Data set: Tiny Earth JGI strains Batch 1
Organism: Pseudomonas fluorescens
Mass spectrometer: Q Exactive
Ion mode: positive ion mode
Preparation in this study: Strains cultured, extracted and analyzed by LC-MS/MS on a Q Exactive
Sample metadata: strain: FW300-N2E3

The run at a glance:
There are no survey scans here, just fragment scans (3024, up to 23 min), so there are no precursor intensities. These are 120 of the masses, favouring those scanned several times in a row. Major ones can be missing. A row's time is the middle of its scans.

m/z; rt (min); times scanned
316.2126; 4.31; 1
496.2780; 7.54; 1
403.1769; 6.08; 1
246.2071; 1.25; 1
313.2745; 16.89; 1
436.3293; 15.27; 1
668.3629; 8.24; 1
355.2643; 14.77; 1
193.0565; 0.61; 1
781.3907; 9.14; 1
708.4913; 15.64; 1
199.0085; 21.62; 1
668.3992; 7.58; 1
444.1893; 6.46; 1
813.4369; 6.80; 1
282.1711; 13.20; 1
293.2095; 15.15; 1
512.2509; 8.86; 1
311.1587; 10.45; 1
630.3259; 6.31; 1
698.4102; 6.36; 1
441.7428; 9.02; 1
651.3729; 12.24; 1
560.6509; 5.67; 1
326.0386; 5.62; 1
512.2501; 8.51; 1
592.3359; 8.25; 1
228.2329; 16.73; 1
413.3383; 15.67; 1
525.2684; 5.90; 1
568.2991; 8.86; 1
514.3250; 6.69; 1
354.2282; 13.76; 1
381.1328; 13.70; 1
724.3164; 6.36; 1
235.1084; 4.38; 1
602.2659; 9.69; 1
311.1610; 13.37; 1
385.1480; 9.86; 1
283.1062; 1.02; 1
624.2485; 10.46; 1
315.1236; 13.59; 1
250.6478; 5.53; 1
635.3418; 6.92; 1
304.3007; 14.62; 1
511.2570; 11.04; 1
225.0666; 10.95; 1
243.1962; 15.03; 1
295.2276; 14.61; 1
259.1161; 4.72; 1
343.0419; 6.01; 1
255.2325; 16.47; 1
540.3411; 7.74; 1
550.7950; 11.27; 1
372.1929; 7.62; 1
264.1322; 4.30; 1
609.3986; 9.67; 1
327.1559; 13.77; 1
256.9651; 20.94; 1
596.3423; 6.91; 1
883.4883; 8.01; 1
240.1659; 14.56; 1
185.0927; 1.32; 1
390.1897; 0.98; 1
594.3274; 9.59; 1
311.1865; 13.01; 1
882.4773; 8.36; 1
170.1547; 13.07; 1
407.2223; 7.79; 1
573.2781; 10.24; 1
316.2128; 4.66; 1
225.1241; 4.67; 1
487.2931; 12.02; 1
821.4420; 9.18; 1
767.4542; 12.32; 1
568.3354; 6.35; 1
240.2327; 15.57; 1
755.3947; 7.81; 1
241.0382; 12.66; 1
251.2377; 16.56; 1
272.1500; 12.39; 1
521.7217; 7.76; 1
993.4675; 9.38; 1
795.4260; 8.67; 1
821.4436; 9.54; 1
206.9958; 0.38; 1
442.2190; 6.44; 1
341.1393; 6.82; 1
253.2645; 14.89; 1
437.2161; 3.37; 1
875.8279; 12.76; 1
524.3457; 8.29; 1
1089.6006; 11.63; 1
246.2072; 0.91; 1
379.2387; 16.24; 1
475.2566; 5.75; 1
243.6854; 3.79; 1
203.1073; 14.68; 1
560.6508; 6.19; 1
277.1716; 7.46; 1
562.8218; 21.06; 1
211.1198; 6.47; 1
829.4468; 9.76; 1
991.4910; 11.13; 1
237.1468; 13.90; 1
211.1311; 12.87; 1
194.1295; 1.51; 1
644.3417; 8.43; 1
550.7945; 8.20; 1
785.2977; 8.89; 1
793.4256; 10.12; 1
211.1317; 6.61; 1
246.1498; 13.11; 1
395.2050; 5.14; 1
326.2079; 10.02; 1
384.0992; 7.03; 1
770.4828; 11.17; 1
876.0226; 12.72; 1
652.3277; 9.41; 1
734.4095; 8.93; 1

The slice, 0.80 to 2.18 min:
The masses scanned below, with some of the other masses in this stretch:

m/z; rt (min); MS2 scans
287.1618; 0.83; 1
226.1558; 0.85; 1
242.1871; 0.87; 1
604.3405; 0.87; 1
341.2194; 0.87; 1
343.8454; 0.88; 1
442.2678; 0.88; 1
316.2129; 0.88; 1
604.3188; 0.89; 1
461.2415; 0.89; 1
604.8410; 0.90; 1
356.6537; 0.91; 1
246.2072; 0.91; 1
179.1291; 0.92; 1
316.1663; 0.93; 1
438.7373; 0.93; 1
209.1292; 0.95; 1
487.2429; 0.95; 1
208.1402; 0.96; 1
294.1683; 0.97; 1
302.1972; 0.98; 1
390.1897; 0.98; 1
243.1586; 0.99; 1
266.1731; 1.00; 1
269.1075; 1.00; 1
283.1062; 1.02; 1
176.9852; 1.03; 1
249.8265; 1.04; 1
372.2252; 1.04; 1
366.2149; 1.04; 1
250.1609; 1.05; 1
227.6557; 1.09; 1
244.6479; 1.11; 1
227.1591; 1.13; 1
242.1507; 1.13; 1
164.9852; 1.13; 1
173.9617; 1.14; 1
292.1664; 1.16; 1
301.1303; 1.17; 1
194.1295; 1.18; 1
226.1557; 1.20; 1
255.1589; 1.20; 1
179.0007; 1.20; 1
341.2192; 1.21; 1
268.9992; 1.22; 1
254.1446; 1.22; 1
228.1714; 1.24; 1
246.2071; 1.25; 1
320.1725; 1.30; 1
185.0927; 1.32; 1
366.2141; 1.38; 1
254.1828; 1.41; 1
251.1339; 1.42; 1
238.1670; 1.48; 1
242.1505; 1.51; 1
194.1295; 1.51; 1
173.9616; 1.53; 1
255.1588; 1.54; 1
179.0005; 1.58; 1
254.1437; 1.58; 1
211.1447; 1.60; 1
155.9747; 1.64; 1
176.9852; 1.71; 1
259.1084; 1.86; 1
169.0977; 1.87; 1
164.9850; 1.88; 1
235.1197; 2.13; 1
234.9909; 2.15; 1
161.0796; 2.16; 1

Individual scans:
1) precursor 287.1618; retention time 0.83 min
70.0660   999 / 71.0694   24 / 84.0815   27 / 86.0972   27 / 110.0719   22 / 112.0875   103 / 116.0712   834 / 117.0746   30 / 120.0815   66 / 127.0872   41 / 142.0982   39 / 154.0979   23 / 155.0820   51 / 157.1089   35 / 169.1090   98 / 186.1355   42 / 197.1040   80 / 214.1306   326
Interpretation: Tentative composition C13H23N2O5+.
Assigned peaks: 155.0820 C7H11N2O2+ (loss of C6H12O3) | 127.0872 C6H11N2O+ (loss of C7H12O4) | 120.0815 C8H10N+ (loss of C5H13NO5) | 116.0712 C5H10NO2+ (loss of C8H13NO3) | 70.0660 C4H8N+

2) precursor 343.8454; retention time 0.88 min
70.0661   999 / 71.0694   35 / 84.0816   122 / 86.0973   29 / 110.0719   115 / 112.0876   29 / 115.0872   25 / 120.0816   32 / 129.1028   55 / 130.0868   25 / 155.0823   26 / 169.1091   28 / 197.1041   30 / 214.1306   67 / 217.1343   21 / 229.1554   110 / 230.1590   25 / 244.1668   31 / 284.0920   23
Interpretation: Fragments with one fitting formula: 129.1028 C6H13N2O+, 110.0719 C5H8N3+, 84.0816 C5H10N+.

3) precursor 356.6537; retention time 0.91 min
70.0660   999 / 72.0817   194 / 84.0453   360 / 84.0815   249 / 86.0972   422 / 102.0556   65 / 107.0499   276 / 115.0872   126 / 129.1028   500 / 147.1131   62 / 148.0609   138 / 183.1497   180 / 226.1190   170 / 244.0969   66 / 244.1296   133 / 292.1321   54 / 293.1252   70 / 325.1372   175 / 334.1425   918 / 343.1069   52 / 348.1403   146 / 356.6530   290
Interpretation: Fragments with one fitting formula: 148.0609 C5H10NO4+, 147.1131 C6H15N2O2+, 129.1028 C6H13N2O+, 115.0872 C5H11N2O+, 107.0499 C7H7O+, 102.0556 C4H8NO2+, 86.0972 C5H12N+, 84.0815 C5H10N+, 84.0453 C4H6NO+. Commonly read as 86.0972 (leucine or isoleucine immonium), 84.0815 (lysine or pipecolate immonium), 84.0453 (glutamate or glutamine fragment), though other structures fit.

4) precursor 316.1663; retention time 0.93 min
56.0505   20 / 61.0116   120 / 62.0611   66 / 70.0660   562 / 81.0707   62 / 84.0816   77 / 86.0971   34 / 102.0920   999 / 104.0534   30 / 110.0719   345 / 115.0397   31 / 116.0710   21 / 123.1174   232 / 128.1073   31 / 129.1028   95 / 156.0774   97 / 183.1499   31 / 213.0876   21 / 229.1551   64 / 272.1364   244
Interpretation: Fragments with one fitting formula: 156.0774 C6H10N3O2+, 129.1028 C6H13N2O+, 123.1174 C9H15+, 110.0719 C5H8N3+, 102.0920 C5H12NO+, 84.0816 C5H10N+, 81.0707 C6H9+. Commonly read as 110.0719 (histidine immonium), though other structures fit.

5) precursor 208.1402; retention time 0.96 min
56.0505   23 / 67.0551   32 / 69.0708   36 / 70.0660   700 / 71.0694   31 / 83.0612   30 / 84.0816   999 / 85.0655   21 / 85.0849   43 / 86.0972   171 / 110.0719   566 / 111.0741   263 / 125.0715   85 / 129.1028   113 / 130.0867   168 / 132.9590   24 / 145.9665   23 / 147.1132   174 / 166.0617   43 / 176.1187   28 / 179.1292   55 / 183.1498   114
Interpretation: Unassigned.

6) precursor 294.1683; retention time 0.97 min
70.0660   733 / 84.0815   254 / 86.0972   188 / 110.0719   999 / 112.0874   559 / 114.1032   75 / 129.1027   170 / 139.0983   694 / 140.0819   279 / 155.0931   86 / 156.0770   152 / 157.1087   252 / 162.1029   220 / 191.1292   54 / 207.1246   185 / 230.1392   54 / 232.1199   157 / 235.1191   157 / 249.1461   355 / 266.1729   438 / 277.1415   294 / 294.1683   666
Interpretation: Tentative composition C12H20N7O2+.
Assigned peaks: 294.1683 C12H20N7O2+ (precursor) | 277.1415 C12H17N6O2+ (loss of NH3) | 266.1729 C11H20N7O+ (loss of CO) | 249.1461 C11H17N6O+ (loss of CH3NO) | 235.1191 C11H15N4O2+ (loss of CH5N3) | 232.1199 C11H14N5O+ (loss of CH6N2O) | 207.1246 C10H15N4O+ (loss of C2H5N3O) | 191.1292 C10H15N4+ (loss of C2H5N3O2) | 162.1029 C9H12N3+ (loss of C3H8N4O2) | 157.1087 C6H13N4O+ (loss of C6H7N3O) | 156.0770 C6H10N3O2+ (loss of C6H10N4) | 155.0931 C6H11N4O+ (loss of C6H9N3O) | 140.0819 C6H10N3O+ (loss of C6H10N4O) | 139.0983 C6H11N4+ (loss of C6H9N3O2) | 129.1027 C6H13N2O+ (loss of C6H7N5O) | 114.1032 C5H12N3+ (loss of C7H8N4O2) | 112.0874 C5H10N3+ (loss of C7H10N4O2) | 110.0719 C5H8N3+ (loss of C7H12N4O2) | 86.0972 C5H12N+ | 84.0815 C5H10N+ | 70.0660 C4H8N+

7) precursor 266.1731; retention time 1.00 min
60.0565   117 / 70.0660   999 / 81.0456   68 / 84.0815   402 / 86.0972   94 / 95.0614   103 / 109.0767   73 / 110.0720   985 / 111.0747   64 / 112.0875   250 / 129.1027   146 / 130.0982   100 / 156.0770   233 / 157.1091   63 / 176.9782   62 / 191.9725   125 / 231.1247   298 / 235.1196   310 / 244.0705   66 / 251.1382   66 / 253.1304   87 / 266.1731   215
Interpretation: Fragments with one fitting formula: 157.1091 C6H13N4O+, 130.0982 C5H12N3O+, 129.1027 C6H13N2O+, 86.0972 C5H12N+, 84.0815 C5H10N+. Commonly read as 84.0815 (lysine or pipecolate immonium), though other structures fit.

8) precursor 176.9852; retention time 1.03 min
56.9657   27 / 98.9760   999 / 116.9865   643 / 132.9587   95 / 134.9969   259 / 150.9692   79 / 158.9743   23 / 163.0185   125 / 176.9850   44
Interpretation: Reads as inorganic or metal-containing ion.

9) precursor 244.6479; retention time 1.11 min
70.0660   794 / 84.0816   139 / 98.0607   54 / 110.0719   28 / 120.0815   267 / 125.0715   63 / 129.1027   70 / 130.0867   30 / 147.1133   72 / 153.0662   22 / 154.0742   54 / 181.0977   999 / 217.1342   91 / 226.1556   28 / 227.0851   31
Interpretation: Not annotated.

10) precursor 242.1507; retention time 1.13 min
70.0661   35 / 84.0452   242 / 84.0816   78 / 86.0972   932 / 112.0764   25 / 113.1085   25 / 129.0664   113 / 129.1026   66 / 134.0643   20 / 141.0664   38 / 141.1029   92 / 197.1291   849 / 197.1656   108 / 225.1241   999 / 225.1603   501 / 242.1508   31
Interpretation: Tentatively CC(C)CC1NC(=O)C(CCC(N)=O)NC1=O or a related isomer (C11H19N3O3, [M+H]+). Likely class: Carboxylic acids and derivatives.
Assigned peaks: 242.1508 C11H20N3O3+ (precursor) | 225.1241 C11H17N2O3+ (loss of NH3) | 197.1291 C10H17N2O2+ (loss of CH3NO) | 141.1029 C7H13N2O+ (loss of C4H7NO2) | 129.1026 C6H13N2O+ (loss of C5H7NO2) | 129.0664 C5H9N2O2+ (loss of C6H11NO) | 86.0972 C5H12N+ (loss of C6H8N2O3) | 84.0816 C5H10N+ (loss of C6H10N2O3) | 84.0452 C4H6NO+ (loss of C7H14N2O2)

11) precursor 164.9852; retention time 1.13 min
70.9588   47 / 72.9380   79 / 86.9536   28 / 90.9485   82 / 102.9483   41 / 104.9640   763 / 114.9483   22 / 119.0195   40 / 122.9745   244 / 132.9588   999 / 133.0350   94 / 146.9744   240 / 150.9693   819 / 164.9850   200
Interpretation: Reads as inorganic or metal-containing ion.

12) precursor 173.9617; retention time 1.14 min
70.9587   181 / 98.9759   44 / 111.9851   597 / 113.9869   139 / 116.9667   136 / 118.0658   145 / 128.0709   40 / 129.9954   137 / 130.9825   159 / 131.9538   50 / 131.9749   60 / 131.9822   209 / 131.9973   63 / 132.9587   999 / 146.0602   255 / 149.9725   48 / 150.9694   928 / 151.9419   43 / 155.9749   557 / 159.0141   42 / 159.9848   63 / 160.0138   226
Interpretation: Reads as inorganic or metal-containing ion.

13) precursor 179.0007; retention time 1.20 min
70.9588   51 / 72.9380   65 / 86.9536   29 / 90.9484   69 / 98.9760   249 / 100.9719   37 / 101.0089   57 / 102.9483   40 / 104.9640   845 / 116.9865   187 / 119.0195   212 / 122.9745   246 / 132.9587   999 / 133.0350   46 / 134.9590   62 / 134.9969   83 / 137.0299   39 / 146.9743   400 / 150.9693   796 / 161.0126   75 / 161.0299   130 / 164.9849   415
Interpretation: Reads as inorganic or metal-containing ion.

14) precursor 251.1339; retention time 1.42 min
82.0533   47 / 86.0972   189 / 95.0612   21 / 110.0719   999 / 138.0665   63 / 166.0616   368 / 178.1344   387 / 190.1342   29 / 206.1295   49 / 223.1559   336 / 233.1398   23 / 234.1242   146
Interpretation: Fragments with one fitting formula: 110.0719 C5H8N3+, 86.0972 C5H12N+. Commonly read as 110.0719 (histidine immonium), 86.0972 (leucine or isoleucine immonium), though other structures fit.

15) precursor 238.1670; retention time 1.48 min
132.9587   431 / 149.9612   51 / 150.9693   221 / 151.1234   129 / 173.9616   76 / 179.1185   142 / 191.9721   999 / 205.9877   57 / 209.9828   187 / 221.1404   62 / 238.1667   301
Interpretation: Tentative composition C11H20N5O+. The call may need more than this one scan. Much of the strong signal is not assigned to this ion.

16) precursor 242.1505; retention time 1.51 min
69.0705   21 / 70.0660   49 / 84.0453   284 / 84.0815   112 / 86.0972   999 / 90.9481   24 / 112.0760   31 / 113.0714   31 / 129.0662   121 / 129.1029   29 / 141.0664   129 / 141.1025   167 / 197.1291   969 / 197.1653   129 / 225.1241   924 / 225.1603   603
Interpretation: Tentatively CC(C)CC1NC(=O)C(CCC(N)=O)NC1=O or a related isomer (C11H19N3O3, [M+H]+). Likely class: Carboxylic acids and derivatives.
Assigned peaks: 225.1241 C11H17N2O3+ (loss of NH3) | 197.1291 C10H17N2O2+ (loss of CH3NO) | 141.1025 C7H13N2O+ (loss of C4H7NO2) | 141.0664 C6H9N2O2+ (loss of C5H11NO) | 129.0662 C5H9N2O2+ (loss of C6H11NO) | 86.0972 C5H12N+ (loss of C6H8N2O3) | 84.0815 C5H10N+ (loss of C6H10N2O3) | 84.0453 C4H6NO+ (loss of C7H14N2O2) | 70.0660 C4H8N+ (loss of C7H12N2O3)
Structure candidates for C11H19N3O3 [M+H]+, most likely first: CC(C)CC1NC(=O)C(CCC(N)=O)NC1=O: 0.31 | 3-(5-butan-2-yl-3,6-dioxopiperazin-2-yl)propanamide, CCC(C)C1NC(=O)C(CCC(N)=O)NC1=O (in silico): 0.03 | not listed: 0.66

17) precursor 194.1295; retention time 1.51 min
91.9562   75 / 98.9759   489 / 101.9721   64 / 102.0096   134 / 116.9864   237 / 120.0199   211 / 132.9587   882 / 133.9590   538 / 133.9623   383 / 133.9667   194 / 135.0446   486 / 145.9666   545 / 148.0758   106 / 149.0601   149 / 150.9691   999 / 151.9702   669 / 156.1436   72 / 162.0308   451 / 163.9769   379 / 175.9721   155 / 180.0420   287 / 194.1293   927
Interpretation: Tentative composition C10H16N3O+. This scan alone may not settle the call. Much of the strong signal is not assigned to this ion.

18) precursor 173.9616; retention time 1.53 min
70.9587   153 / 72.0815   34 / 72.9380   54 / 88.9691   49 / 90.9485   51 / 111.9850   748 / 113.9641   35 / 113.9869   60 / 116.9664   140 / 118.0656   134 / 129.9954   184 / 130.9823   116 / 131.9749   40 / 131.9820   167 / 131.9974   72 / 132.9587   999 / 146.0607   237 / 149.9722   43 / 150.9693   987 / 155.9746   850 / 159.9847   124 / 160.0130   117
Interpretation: Reads as inorganic or metal-containing ion.

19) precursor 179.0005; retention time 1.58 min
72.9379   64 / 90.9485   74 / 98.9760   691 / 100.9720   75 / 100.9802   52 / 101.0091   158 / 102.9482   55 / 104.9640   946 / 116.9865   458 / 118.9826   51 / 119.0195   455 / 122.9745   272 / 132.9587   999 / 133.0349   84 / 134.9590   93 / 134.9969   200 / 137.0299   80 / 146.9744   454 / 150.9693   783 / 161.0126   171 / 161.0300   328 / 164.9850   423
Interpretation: Reads as inorganic or metal-containing ion.

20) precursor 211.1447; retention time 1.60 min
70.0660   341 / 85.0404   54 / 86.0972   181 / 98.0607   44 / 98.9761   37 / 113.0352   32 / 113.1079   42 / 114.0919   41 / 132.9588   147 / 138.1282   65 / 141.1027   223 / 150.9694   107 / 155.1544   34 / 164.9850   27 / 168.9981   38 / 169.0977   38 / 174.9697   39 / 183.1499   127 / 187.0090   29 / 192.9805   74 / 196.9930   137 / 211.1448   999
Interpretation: Likely formula C11H18N2O2 ([M+H]+, ion C11H19N2O2+).
Assigned peaks: 211.1448 C11H19N2O2+ (precursor) | 183.1499 C10H19N2O+ (loss of CO) | 169.0977 C8H13N2O2+ (loss of C3H6) | 155.1544 C9H19N2+ (loss of C2O2) | 141.1027 C7H13N2O+ (loss of C4H6O) | 138.1282 C9H16N+ (loss of C2H3NO2) | 114.0919 C6H12NO+ (loss of C5H7NO) | 113.1079 C6H13N2+ (loss of C5H6O2) | 113.0352 C4H5N2O2+ (loss of C7H14) | 98.0607 C5H8NO+ (loss of C6H11NO) | 86.0972 C5H12N+ (loss of C6H7NO2) | 85.0404 C3H5N2O+ (loss of C8H14O) | 70.0660 C4H8N+ (loss of C7H11NO2)
Structure candidates for C11H18N2O2 [M+H]+, most likely first: Cyclo(proline-leucine), CC(C)CC1NC(=O)C2CCCN2C1=O: 0.26 | not listed: 0.74

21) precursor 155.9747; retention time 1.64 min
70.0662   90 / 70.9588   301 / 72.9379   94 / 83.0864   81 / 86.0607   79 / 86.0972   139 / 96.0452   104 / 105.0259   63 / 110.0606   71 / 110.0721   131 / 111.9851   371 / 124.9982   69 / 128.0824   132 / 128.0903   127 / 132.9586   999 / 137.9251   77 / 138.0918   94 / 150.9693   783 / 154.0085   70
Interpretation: Reads as inorganic or metal-containing ion.

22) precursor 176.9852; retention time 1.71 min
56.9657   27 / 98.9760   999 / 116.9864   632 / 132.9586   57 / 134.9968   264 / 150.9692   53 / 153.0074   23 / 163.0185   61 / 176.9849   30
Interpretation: Reads as inorganic or metal-containing ion.

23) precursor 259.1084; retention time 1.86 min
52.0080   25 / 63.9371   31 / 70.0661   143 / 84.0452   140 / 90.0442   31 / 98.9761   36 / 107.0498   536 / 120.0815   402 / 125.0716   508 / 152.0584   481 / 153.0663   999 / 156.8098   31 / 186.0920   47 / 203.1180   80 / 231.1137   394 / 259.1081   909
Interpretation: Tentatively O=C1NC(Cc2ccc(O)cc2)C(=O)N2CCC=C12 or a related isomer (C14H14N2O3, [M+H]+). Likely class: Carboxylic acids and derivatives.
Assigned peaks: 259.1081 C14H15N2O3+ (precursor) | 231.1137 C13H15N2O2+ (loss of CO) | 203.1180 C12H15N2O+ (loss of C2O2) | 186.0920 C12H12NO+ (loss of C2H3NO2) | 153.0663 C7H9N2O2+ (loss of C7H6O) | 152.0584 C7H8N2O2+• | 125.0716 C6H9N2O+ (loss of C8H6O2) | 120.0815 C8H10N+ (loss of C6H5NO3) | 107.0498 C7H7O+ (loss of C7H8N2O2) | 84.0452 C4H6NO+ (loss of C10H9NO2) | 70.0661 C4H8N+ (loss of C10H7NO3)
Structure candidates for C14H14N2O3 [M+H]+, most likely first: O=C1NC(Cc2ccc(O)cc2)C(=O)N2CCC=C12: 0.38 | not listed: 0.62

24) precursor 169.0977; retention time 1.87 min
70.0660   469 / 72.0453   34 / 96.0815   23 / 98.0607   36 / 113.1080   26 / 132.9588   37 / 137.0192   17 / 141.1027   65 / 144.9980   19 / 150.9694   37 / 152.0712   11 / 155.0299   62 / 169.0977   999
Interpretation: Likely formula C8H12N2O2 ([M+H]+, ion C8H13N2O2+).
Assigned peaks: 169.0977 C8H13N2O2+ (precursor) | 141.1027 C7H13N2O+ (loss of CO) | 113.1080 C6H13N2+ (loss of C2O2) | 98.0607 C5H8NO+ (loss of C3H5NO) | 96.0815 C6H10N+ (loss of C2H3NO2) | 72.0453 C3H6NO+ (loss of C5H7NO) | 70.0660 C4H8N+ (loss of C4H5NO2)
Structure candidates for C8H12N2O2 [M+H]+, most likely first: Cyclo(-Ala-Pro), CC1N=C(O)C2CCCN2C1=O: 0.45 | not listed: 0.55

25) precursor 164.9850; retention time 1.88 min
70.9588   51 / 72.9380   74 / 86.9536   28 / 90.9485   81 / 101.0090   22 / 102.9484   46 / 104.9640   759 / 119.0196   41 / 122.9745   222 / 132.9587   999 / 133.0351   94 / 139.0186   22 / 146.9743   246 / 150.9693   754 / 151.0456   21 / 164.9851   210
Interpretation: Reads as inorganic or metal-containing ion.

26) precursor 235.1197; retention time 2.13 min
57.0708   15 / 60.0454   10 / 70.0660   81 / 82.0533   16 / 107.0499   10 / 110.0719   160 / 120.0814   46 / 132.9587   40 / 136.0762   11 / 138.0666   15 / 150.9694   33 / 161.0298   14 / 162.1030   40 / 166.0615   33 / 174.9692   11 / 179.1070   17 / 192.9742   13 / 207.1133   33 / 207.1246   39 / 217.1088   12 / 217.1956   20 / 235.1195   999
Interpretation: Likely Cyclo(his-pro), O=C1C(Cc2cnc[nH]2)N=C(O)C2CCCN12 (C11H14N4O2, [M+H]+). Likely class: Carboxylic acids and derivatives.
Assigned peaks: 235.1195 C11H15N4O2+ (precursor) | 217.1088 C11H13N4O+ (loss of H2O) | 207.1246 C10H15N4O+ (loss of CO) | 166.0615 C7H8N3O2+ (loss of C4H7N) | 162.1030 C9H12N3+ (loss of C2H3NO2) | 138.0666 C6H8N3O+ (loss of C5H7NO) | 136.0762 C8H10NO+ (loss of C3H5N3O) | 120.0814 C8H10N+ (loss of C3H5N3O2) | 110.0719 C5H8N3+ histidine immonium | 107.0499 C7H7O+ (loss of C4H8N4O) | 70.0660 C4H8N+ pyrrolinium (proline/pyrrolidine immonium) | 60.0454 C2H6NO+ (loss of C9H9N3O) | 57.0708 C4H9+ (loss of C7H6N4O2)
Structure candidates for C11H14N4O2 [M+H]+, most likely first: Cyclo(his-pro), O=C1C(Cc2cnc[nH]2)N=C(O)C2CCCN12: 0.84 | not listed: 0.16

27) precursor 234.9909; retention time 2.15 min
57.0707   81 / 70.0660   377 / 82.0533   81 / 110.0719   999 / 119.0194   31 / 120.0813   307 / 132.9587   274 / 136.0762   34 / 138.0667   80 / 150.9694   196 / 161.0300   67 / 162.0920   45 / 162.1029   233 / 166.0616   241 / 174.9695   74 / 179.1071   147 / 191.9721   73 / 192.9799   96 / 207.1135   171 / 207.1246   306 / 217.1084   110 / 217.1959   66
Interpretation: Unknown.

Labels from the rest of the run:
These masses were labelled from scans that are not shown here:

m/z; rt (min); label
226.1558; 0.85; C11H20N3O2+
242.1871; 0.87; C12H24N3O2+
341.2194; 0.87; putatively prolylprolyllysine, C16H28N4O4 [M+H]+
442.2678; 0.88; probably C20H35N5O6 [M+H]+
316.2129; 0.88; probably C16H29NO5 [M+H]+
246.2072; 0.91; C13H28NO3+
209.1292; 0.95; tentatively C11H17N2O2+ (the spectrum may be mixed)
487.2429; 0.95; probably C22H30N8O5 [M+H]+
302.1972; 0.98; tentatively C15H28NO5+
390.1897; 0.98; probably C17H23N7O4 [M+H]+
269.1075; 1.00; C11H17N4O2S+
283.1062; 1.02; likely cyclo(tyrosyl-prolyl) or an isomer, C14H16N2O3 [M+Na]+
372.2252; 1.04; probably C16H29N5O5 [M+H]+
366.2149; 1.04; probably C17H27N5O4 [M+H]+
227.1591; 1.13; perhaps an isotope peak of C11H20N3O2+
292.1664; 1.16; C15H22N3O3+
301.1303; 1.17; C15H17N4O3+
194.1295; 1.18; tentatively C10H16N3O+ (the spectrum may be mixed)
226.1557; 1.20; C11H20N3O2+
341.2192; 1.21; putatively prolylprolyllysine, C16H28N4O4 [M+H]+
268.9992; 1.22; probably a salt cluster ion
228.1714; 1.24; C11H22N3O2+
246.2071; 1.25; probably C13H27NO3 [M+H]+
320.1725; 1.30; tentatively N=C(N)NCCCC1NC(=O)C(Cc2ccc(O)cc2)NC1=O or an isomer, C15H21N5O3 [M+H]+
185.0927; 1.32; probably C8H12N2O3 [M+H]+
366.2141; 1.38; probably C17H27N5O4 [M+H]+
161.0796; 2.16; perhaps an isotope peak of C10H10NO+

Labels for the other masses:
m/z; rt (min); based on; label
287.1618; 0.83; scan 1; tentatively C13H23N2O5+
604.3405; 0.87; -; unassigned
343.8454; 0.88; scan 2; unassigned
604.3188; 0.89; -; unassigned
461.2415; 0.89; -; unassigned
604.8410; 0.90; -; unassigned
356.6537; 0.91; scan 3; unassigned
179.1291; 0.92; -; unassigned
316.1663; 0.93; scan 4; unassigned
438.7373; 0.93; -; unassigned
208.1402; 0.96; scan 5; unassigned
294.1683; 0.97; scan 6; tentatively C12H20N7O2+
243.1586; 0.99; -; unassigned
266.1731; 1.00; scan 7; unassigned
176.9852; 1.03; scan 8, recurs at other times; probably an inorganic or metal-containing ion (perhaps background, or a peak's tail)
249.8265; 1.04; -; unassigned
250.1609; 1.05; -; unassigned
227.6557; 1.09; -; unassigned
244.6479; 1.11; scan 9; unassigned
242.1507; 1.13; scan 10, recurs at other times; tentatively CC(C)CC1NC(=O)C(CCC(N)=O)NC1=O or an isomer, C11H19N3O3 [M+H]+ (perhaps background, or a peak's tail)
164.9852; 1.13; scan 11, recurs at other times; probably an inorganic or metal-containing ion (perhaps background, or a peak's tail)
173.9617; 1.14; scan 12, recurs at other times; probably an inorganic or metal-containing ion (perhaps background, or a peak's tail)
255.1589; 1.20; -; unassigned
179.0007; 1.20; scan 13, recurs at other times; probably an inorganic or metal-containing ion (perhaps background, or a peak's tail)
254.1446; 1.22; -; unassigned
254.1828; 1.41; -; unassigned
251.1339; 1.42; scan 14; unassigned
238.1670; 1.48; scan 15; tentatively C11H20N5O+ (the spectrum may be mixed)
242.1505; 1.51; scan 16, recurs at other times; tentatively CC(C)CC1NC(=O)C(CCC(N)=O)NC1=O or an isomer, C11H19N3O3 [M+H]+ (perhaps background, or a peak's tail)
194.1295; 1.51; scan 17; tentatively C10H16N3O+ (the spectrum may be mixed)
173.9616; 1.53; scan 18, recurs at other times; probably an inorganic or metal-containing ion (perhaps background, or a peak's tail)
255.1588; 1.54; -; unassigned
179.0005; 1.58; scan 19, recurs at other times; probably an inorganic or metal-containing ion (perhaps background, or a peak's tail)
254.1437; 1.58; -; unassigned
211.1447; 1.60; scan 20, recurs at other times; probably C11H18N2O2 [M+H]+ (perhaps background, or a peak's tail)
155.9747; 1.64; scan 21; probably an inorganic or metal-containing ion
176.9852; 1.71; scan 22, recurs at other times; probably an inorganic or metal-containing ion (perhaps background, or a peak's tail)
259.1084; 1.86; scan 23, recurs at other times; tentatively O=C1NC(Cc2ccc(O)cc2)C(=O)N2CCC=C12 or an isomer, C14H14N2O3 [M+H]+ (perhaps background, or a peak's tail)
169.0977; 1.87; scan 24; probably C8H12N2O2 [M+H]+
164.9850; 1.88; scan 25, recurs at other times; probably an inorganic or metal-containing ion (perhaps background, or a peak's tail)
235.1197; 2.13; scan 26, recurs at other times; likely Cyclo(his-pro), C11H14N4O2 [M+H]+ (perhaps background, or a peak's tail)
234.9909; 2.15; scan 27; unassigned